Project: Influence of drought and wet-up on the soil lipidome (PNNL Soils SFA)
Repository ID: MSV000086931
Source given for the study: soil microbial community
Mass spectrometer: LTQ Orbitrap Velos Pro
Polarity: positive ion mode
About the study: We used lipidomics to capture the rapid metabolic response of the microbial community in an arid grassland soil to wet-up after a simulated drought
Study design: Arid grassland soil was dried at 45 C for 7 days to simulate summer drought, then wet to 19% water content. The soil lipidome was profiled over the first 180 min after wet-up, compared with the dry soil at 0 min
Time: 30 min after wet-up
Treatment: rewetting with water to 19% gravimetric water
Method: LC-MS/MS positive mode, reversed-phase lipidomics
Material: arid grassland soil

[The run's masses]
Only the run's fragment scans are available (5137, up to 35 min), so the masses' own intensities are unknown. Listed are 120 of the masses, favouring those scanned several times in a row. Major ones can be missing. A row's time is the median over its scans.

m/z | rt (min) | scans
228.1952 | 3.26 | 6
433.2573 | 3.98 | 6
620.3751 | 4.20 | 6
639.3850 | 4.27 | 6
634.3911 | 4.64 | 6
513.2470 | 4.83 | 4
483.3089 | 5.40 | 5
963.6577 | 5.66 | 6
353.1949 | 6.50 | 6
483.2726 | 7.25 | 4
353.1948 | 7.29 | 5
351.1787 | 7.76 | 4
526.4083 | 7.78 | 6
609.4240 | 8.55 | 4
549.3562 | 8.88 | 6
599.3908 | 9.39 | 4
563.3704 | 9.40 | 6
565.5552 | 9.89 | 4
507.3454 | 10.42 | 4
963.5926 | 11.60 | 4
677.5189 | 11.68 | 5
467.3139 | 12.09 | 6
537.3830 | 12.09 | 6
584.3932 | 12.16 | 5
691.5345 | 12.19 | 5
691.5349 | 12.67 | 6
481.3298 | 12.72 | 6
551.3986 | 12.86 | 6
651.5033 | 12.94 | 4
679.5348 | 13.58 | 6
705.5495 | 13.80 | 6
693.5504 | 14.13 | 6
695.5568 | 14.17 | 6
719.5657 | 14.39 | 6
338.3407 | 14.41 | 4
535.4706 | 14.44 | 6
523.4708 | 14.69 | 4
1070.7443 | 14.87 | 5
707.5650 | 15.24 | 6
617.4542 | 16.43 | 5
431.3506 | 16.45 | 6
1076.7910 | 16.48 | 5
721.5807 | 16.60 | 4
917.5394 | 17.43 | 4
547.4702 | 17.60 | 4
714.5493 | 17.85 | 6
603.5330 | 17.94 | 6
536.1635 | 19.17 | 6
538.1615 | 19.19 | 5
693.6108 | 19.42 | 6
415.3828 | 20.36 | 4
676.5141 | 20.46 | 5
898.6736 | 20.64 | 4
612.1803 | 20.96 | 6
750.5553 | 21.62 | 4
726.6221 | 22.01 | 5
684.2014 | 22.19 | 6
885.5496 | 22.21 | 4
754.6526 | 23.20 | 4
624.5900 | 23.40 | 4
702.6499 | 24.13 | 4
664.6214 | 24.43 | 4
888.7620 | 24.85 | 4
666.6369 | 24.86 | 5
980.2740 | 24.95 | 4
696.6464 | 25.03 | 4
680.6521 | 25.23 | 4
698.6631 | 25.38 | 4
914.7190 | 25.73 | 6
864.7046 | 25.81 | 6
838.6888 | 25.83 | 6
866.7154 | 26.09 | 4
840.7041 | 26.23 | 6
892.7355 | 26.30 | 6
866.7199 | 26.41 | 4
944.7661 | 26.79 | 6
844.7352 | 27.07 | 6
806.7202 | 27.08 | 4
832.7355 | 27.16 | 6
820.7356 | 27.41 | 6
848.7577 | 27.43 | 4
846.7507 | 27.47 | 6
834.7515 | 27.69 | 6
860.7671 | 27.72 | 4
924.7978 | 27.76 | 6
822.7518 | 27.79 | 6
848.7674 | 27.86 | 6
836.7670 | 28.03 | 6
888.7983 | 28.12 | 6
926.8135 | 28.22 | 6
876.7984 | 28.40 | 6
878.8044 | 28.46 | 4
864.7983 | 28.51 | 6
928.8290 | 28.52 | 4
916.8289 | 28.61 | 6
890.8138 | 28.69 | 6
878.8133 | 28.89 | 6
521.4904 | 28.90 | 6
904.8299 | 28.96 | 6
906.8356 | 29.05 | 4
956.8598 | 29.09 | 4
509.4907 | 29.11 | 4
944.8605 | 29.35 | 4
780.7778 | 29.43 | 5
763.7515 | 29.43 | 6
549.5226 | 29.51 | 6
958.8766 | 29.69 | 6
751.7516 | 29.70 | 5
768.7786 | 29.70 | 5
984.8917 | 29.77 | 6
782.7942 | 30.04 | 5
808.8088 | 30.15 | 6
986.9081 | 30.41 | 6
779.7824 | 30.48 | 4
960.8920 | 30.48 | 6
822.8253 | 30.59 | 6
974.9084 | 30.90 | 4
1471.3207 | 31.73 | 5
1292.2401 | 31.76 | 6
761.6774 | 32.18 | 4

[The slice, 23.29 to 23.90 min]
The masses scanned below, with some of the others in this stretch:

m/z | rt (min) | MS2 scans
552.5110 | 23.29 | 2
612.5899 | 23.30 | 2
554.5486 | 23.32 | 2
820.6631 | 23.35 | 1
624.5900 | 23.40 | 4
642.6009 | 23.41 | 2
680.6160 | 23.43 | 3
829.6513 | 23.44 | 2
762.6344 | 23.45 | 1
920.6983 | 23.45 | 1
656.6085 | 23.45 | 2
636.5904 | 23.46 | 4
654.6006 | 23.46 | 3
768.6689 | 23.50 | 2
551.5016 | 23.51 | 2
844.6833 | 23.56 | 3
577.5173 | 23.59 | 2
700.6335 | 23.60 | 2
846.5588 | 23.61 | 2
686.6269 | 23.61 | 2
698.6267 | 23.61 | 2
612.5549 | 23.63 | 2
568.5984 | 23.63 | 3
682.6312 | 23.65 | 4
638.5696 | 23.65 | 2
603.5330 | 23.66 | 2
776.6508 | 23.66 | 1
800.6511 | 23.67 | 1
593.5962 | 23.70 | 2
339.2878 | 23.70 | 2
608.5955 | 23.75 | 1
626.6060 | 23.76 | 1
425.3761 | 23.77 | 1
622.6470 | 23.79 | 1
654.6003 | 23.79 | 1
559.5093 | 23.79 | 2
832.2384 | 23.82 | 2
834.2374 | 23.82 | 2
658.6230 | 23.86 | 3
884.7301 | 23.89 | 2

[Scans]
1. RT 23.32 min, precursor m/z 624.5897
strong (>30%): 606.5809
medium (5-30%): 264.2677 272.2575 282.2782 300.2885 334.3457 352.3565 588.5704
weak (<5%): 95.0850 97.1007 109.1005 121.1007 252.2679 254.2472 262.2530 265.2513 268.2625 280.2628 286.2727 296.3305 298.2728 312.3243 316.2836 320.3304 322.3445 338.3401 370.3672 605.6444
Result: The ion is C39H78NO4+.
Assigned peaks:
  m/z 264.2677 C18H34N+
  m/z 272.2575 C16H34NO2+
  m/z 282.2782 C18H36NO+
  m/z 300.2885 C18H38NO2+
  m/z 334.3457 C23H44N+
  m/z 352.3565 C23H46NO+
  m/z 588.5704 C39H74NO2+ (loss of 2 H2O)
  m/z 606.5809 C39H76NO3+ (loss of H2O)

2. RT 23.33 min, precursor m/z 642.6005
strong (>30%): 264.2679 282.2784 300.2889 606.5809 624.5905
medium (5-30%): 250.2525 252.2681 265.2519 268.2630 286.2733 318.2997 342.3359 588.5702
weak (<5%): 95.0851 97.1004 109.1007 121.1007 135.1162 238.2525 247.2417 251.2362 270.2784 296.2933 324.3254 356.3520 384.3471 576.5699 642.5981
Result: [M+H]+ of Cer 39:0;O4, C39H79NO5.
Assigned peaks:
  m/z 250.2525 C17H32N+
  m/z 252.2681 C17H34N+
  m/z 264.2679 C18H34N+
  m/z 265.2519 C18H33O+
  m/z 268.2630 C17H34NO+
  m/z 282.2784 C18H36NO+
  m/z 286.2733 C17H36NO2+
  m/z 300.2889 C18H38NO2+
  m/z 318.2997 C18H40NO3+
  m/z 342.3359 C21H44NO2+
  m/z 588.5702 C39H74NO2+ (loss of 3 H2O)
  m/z 606.5809 C39H76NO3+ (loss of 2 H2O)
  m/z 624.5905 C39H78NO4+ (loss of H2O)
  m/z 642.5981 precursor

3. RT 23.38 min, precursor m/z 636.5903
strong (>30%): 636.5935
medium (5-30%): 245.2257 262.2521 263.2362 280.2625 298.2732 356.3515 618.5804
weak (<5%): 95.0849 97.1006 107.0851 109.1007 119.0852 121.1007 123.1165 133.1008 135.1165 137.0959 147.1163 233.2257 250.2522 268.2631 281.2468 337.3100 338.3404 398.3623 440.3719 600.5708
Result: The ion is C40H78NO4+. Likely class: Fatty Acyls.
Assigned peaks:
  m/z 95.0849 C7H11+
  m/z 97.1006 C7H13+
  m/z 107.0851 C8H11+
  m/z 109.1007 C8H13+
  m/z 119.0852 C9H11+
  m/z 121.1007 C9H13+
  m/z 133.1008 C10H13+
  m/z 135.1165 C10H15+
  m/z 137.0959 C9H13O+
  m/z 147.1163 C11H15+
  m/z 245.2257 C18H29+
  m/z 250.2522 C17H32N+
  m/z 262.2521 C18H32N+
  m/z 263.2362 C18H31O+
  m/z 280.2625 C18H34NO+
  m/z 281.2468 C18H33O2+
  m/z 298.2732 C18H36NO2+
  m/z 337.3100 C22H41O2+
  m/z 338.3404 C22H44NO+
  m/z 356.3515 C22H46NO2+
  m/z 398.3623 C24H48NO3+
  m/z 440.3719 C26H50NO4+ (loss of C14H28)
  m/z 600.5708 C40H74NO2+ (loss of 2 H2O)
  m/z 618.5804 C40H76NO3+ (loss of H2O)
  m/z 636.5935 precursor

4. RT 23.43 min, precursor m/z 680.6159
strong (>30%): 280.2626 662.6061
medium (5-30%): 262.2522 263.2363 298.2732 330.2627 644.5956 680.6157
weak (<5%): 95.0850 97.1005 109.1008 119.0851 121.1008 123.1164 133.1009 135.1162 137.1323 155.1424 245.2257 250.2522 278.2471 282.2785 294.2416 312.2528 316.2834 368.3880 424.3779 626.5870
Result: Likely formula C42H81NO5 ([M+H]+, ion C42H82NO5+). Likely class: Sphingolipids.
Assigned peaks:
  m/z 245.2257 C18H29+
  m/z 262.2522 C18H32N+
  m/z 263.2363 C18H31O+
  m/z 280.2626 C18H34NO+
  m/z 298.2732 C18H36NO2+
  m/z 330.2627 C18H36NO4+
  m/z 644.5956 C42H78NO3+ (loss of 2 H2O)
  m/z 662.6061 C42H80NO4+ (loss of H2O)
  m/z 680.6157 precursor

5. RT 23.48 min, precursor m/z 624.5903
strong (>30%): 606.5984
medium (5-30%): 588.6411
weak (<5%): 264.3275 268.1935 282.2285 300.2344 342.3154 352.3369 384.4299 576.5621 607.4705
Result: Elutes with scan 2, and together they fit one molecule, C39H79NO5, as [M+H]+ there and [M+H-H2O]+ here. The ion is then C39H78NO4+.

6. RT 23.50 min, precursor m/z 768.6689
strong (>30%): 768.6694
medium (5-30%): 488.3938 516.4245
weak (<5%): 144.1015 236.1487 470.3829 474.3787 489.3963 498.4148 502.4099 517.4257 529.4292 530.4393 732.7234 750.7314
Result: DGTS 36:0, C46H89NO7, [M+H]+; DGTS or DGTA betaine lipid by its class-specific fragments.
Assigned peaks:
  m/z 236.1487 C10H22NO5+
  m/z 470.3829 C27H52NO5+
  m/z 488.3938 C27H54NO6+
  m/z 498.4148 C29H56NO5+
  m/z 516.4245 C29H58NO6+
  m/z 530.4393 C30H60NO6+
  m/z 768.6694 precursor

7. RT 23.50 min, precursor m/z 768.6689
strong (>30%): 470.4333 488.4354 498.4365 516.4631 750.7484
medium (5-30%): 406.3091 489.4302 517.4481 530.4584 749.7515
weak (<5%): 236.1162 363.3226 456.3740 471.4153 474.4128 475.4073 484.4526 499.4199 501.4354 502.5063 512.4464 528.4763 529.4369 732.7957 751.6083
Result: The ion is C46H90NO7+. This scan alone may not settle the call.

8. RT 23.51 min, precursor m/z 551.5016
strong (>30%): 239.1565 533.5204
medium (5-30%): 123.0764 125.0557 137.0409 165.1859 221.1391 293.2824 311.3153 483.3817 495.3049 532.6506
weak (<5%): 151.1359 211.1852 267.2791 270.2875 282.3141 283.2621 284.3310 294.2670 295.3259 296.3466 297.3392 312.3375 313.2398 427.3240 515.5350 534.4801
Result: The ion is C35H67O4+. This scan alone may not settle the call.

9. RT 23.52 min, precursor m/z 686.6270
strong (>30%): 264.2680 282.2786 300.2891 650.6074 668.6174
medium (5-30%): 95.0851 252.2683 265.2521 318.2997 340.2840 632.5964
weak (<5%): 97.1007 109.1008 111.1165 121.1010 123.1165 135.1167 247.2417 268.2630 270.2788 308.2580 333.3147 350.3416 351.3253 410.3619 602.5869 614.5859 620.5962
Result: Tentatively the lipid Cer 41:0;O5 (C41H83NO6, [M+H]+).
Assigned peaks:
  m/z 95.0851 C7H11+
  m/z 109.1008 C8H13+
  m/z 252.2683 C17H34N+
  m/z 264.2680 C18H34N+
  m/z 265.2521 C18H33O+
  m/z 282.2786 C18H36NO+
  m/z 300.2891 C18H38NO2+
  m/z 318.2997 C18H40NO3+
  m/z 340.2840 C20H38NO3+
  m/z 350.3416 C23H44NO+
  m/z 351.3253 C23H43O2+
  m/z 614.5859 C41H76NO2+
  m/z 632.5964 C41H78NO3+ (loss of 3 H2O)
  m/z 650.6074 C41H80NO4+ (loss of 2 H2O)
  m/z 668.6174 C41H82NO5+ (loss of H2O)

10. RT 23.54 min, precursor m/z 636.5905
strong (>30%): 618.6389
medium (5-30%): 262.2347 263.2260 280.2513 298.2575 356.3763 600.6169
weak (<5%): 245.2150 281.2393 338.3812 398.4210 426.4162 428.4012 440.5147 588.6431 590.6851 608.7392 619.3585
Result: The ion is C40H78NO4+. This scan alone may not settle the call. Much of the strong signal is not assigned to this ion.

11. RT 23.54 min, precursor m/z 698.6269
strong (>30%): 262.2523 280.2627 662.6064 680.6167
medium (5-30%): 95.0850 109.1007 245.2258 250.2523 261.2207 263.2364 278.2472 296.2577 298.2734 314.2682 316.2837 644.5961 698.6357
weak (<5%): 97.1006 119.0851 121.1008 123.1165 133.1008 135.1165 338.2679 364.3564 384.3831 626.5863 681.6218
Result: Likely formula C42H83NO6 ([M+H]+, ion C42H84NO6+). Likely class: Sphingolipids.
Assigned peaks:
  m/z 95.0850 C7H11+
  m/z 97.1006 C7H13+
  m/z 109.1007 C8H13+
  m/z 121.1008 C9H13+
  m/z 123.1165 C9H15+
  m/z 133.1008 C10H13+
  m/z 135.1165 C10H15+
  m/z 245.2258 C18H29+
  m/z 250.2523 C17H32N+
  m/z 261.2207 C18H29O+
  m/z 262.2523 C18H32N+
  m/z 263.2364 C18H31O+
  m/z 278.2472 C18H32NO+
  m/z 280.2627 C18H34NO+
  m/z 296.2577 C18H34NO2+
  m/z 298.2734 C18H36NO2+
  m/z 314.2682 C18H36NO3+
  m/z 316.2837 C18H38NO3+
  m/z 338.2679 C20H36NO3+
  m/z 364.3564 C24H46NO+
  m/z 384.3831 C24H50NO2+
  m/z 626.5863 C42H76NO2+
  m/z 644.5961 C42H78NO3+ (loss of 3 H2O)
  m/z 662.6064 C42H80NO4+ (loss of 2 H2O)
  m/z 680.6167 C42H82NO5+ (loss of H2O)

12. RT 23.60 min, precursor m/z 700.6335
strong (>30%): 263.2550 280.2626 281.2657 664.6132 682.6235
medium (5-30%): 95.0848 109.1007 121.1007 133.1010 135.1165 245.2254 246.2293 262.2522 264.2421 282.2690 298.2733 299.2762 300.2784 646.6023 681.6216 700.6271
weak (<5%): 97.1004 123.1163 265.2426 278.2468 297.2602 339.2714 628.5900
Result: The ion is C42H84NO6+. What was isolated is the M+2 isotope of that ion.

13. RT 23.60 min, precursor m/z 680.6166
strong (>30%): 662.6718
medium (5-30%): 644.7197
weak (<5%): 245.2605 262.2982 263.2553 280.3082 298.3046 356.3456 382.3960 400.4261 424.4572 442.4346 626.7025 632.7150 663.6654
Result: The ion is C42H82NO5+. This scan alone may not settle the call. Much of the strong signal is not assigned to this ion.

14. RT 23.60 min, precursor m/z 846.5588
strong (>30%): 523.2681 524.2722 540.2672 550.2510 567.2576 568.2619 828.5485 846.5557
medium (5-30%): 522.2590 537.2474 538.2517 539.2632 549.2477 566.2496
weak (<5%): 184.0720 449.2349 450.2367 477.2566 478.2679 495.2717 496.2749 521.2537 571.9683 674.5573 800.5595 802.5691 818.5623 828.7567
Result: Tentative composition C53H73N4O5+. What was isolated is the M+1 isotope of that ion.

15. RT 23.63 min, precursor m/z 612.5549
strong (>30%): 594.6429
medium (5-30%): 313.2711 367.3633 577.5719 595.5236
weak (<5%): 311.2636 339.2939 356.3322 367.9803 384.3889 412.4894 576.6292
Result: Likely inorganic or metal-containing ion.

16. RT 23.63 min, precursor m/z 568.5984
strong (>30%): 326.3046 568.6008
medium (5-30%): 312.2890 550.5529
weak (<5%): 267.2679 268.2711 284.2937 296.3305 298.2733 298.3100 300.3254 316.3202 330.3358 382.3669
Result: Likely inorganic or metal-containing ion. This scan alone may not settle the call.

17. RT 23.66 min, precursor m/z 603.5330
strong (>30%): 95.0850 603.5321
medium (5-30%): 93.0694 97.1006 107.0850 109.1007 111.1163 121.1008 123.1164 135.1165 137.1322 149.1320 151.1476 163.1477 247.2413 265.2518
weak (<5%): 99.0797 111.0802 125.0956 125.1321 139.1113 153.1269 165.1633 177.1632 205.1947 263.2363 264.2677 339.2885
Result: Likely formula C39H72O5 ([M+H-H2O]+, ion C39H71O4+). Likely class: Glycerolipids.
Assigned peaks:
  m/z 93.0694 C7H9+
  m/z 95.0850 C7H11+
  m/z 97.1006 C7H13+
  m/z 99.0797 C6H11O+
  m/z 107.0850 C8H11+
  m/z 109.1007 C8H13+
  m/z 111.0802 C7H11O+
  m/z 111.1163 C8H15+
  m/z 121.1008 C9H13+
  m/z 123.1164 C9H15+
  m/z 125.0956 C8H13O+
  m/z 125.1321 C9H17+
  m/z 135.1165 C10H15+
  m/z 137.1322 C10H17+
  m/z 139.1113 C9H15O+
  m/z 149.1320 C11H17+
  m/z 151.1476 C11H19+
  m/z 153.1269 C10H17O+
  m/z 163.1477 C12H19+
  m/z 165.1633 C12H21+
  m/z 177.1632 C13H21+
  m/z 205.1947 C15H25+
  m/z 247.2413 C18H31+
  m/z 263.2363 C18H31O+
  m/z 265.2518 C18H33O+
  m/z 339.2885 C21H39O3+
  m/z 603.5321 precursor

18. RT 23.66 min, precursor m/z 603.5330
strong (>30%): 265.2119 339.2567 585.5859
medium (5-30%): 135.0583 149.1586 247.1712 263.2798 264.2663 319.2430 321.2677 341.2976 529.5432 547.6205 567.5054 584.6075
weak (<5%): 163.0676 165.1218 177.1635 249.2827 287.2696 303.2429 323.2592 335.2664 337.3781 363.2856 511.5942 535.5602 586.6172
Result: The ion is C39H71O4+. This scan alone may not settle the call.

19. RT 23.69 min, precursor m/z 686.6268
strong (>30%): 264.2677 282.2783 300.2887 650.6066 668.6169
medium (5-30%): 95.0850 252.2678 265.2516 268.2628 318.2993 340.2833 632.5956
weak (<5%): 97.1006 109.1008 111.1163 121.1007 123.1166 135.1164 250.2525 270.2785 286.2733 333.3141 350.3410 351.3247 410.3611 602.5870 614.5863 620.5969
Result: Tentatively the lipid Cer 41:0;O5 (C41H83NO6, [M+H]+).
Assigned peaks:
  m/z 95.0850 C7H11+
  m/z 109.1008 C8H13+
  m/z 250.2525 C17H32N+
  m/z 252.2678 C17H34N+
  m/z 264.2677 C18H34N+
  m/z 265.2516 C18H33O+
  m/z 268.2628 C17H34NO+
  m/z 282.2783 C18H36NO+
  m/z 300.2887 C18H38NO2+
  m/z 318.2993 C18H40NO3+
  m/z 340.2833 C20H38NO3+
  m/z 350.3410 C23H44NO+
  m/z 614.5863 C41H76NO2+
  m/z 632.5956 C41H78NO3+ (loss of 3 H2O)
  m/z 650.6066 C41H80NO4+ (loss of 2 H2O)
  m/z 668.6169 C41H82NO5+ (loss of H2O)

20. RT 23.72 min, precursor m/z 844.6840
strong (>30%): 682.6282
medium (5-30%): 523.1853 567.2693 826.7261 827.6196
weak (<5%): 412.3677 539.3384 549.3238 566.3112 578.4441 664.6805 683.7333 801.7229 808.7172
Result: Tentative composition C48H94NO10+.

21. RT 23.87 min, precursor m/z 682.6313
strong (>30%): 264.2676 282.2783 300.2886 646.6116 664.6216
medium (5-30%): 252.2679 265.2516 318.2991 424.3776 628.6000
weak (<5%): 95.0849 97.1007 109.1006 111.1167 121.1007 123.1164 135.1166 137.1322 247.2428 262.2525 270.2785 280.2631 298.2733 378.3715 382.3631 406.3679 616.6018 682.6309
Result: Tentatively the lipid Cer 42:1;O4 (C42H83NO5, [M+H]+).
Assigned peaks:
  m/z 252.2679 C17H34N+
  m/z 264.2676 C18H34N+
  m/z 265.2516 C18H33O+
  m/z 282.2783 C18H36NO+
  m/z 300.2886 C18H38NO2+
  m/z 318.2991 C18H40NO3+
  m/z 424.3776 C26H50NO3+
  m/z 628.6000 C42H78NO2+ (loss of 3 H2O)
  m/z 646.6116 C42H80NO3+ (loss of 2 H2O)
  m/z 664.6216 C42H82NO4+ (loss of H2O)
  m/z 682.6309 precursor

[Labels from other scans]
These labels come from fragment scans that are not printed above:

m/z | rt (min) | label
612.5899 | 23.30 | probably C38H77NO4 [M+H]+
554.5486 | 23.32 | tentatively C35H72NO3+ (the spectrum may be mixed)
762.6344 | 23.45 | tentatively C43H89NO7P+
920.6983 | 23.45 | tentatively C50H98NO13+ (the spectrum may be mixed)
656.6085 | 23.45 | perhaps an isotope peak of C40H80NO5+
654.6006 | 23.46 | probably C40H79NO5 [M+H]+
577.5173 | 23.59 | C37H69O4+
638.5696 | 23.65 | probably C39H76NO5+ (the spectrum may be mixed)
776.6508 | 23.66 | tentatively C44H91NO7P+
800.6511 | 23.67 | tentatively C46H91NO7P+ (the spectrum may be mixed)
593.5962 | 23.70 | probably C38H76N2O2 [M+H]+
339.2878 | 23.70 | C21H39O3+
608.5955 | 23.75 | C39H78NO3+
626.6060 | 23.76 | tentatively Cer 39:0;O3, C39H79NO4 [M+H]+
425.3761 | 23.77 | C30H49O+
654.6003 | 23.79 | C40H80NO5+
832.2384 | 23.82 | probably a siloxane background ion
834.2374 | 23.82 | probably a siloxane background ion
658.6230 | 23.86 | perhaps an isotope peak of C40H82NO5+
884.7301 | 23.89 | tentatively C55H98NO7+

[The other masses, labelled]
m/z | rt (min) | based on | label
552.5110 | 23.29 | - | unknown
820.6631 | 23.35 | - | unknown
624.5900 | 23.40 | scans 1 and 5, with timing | probably [M+H-H2O]+ of the molecule that gives 642.6009 (Cer 39:0;O4)
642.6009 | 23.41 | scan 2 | Cer 39:0;O4, C39H79NO5 [M+H]+
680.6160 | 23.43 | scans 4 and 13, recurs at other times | probably C42H81NO5 [M+H]+ (perhaps background, or a peak's tail)
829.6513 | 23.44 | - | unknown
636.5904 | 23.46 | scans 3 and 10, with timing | probably [M+H-H2O]+ of the molecule that gives 654.6006 (C40H79NO5)
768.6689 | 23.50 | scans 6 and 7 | DGTS 36:0, C46H89NO7 [M+H]+
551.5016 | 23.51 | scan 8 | probably C35H67O4+
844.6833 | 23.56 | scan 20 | tentatively C48H94NO10+
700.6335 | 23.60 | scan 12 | perhaps an isotope peak of C42H84NO6+
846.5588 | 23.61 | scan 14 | perhaps an isotope peak of C53H73N4O5+
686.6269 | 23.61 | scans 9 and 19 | tentatively Cer 41:0;O5, C41H83NO6 [M+H]+
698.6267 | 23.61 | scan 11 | probably C42H83NO6 [M+H]+
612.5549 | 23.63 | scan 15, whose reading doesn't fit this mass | unknown
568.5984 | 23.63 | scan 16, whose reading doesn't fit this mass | unknown
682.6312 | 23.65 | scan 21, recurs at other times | tentatively Cer 42:1;O4, C42H83NO5 [M+H]+ (perhaps background, or a peak's tail)
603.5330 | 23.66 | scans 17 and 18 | probably C39H72O5 [M+H-H2O]+
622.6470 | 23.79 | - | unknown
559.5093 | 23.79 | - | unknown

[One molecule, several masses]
- At 23.41 min, 2 masses probably come from one molecule, Cer 39:0;O4 (C39H79NO5): 642.6009 [M+H]+ and 624.5900 [M+H-H2O]+.
- At 23.46 min, 2 masses probably come from one molecule, C40H79NO5: 654.6006 [M+H]+ and 636.5904 [M+H-H2O]+.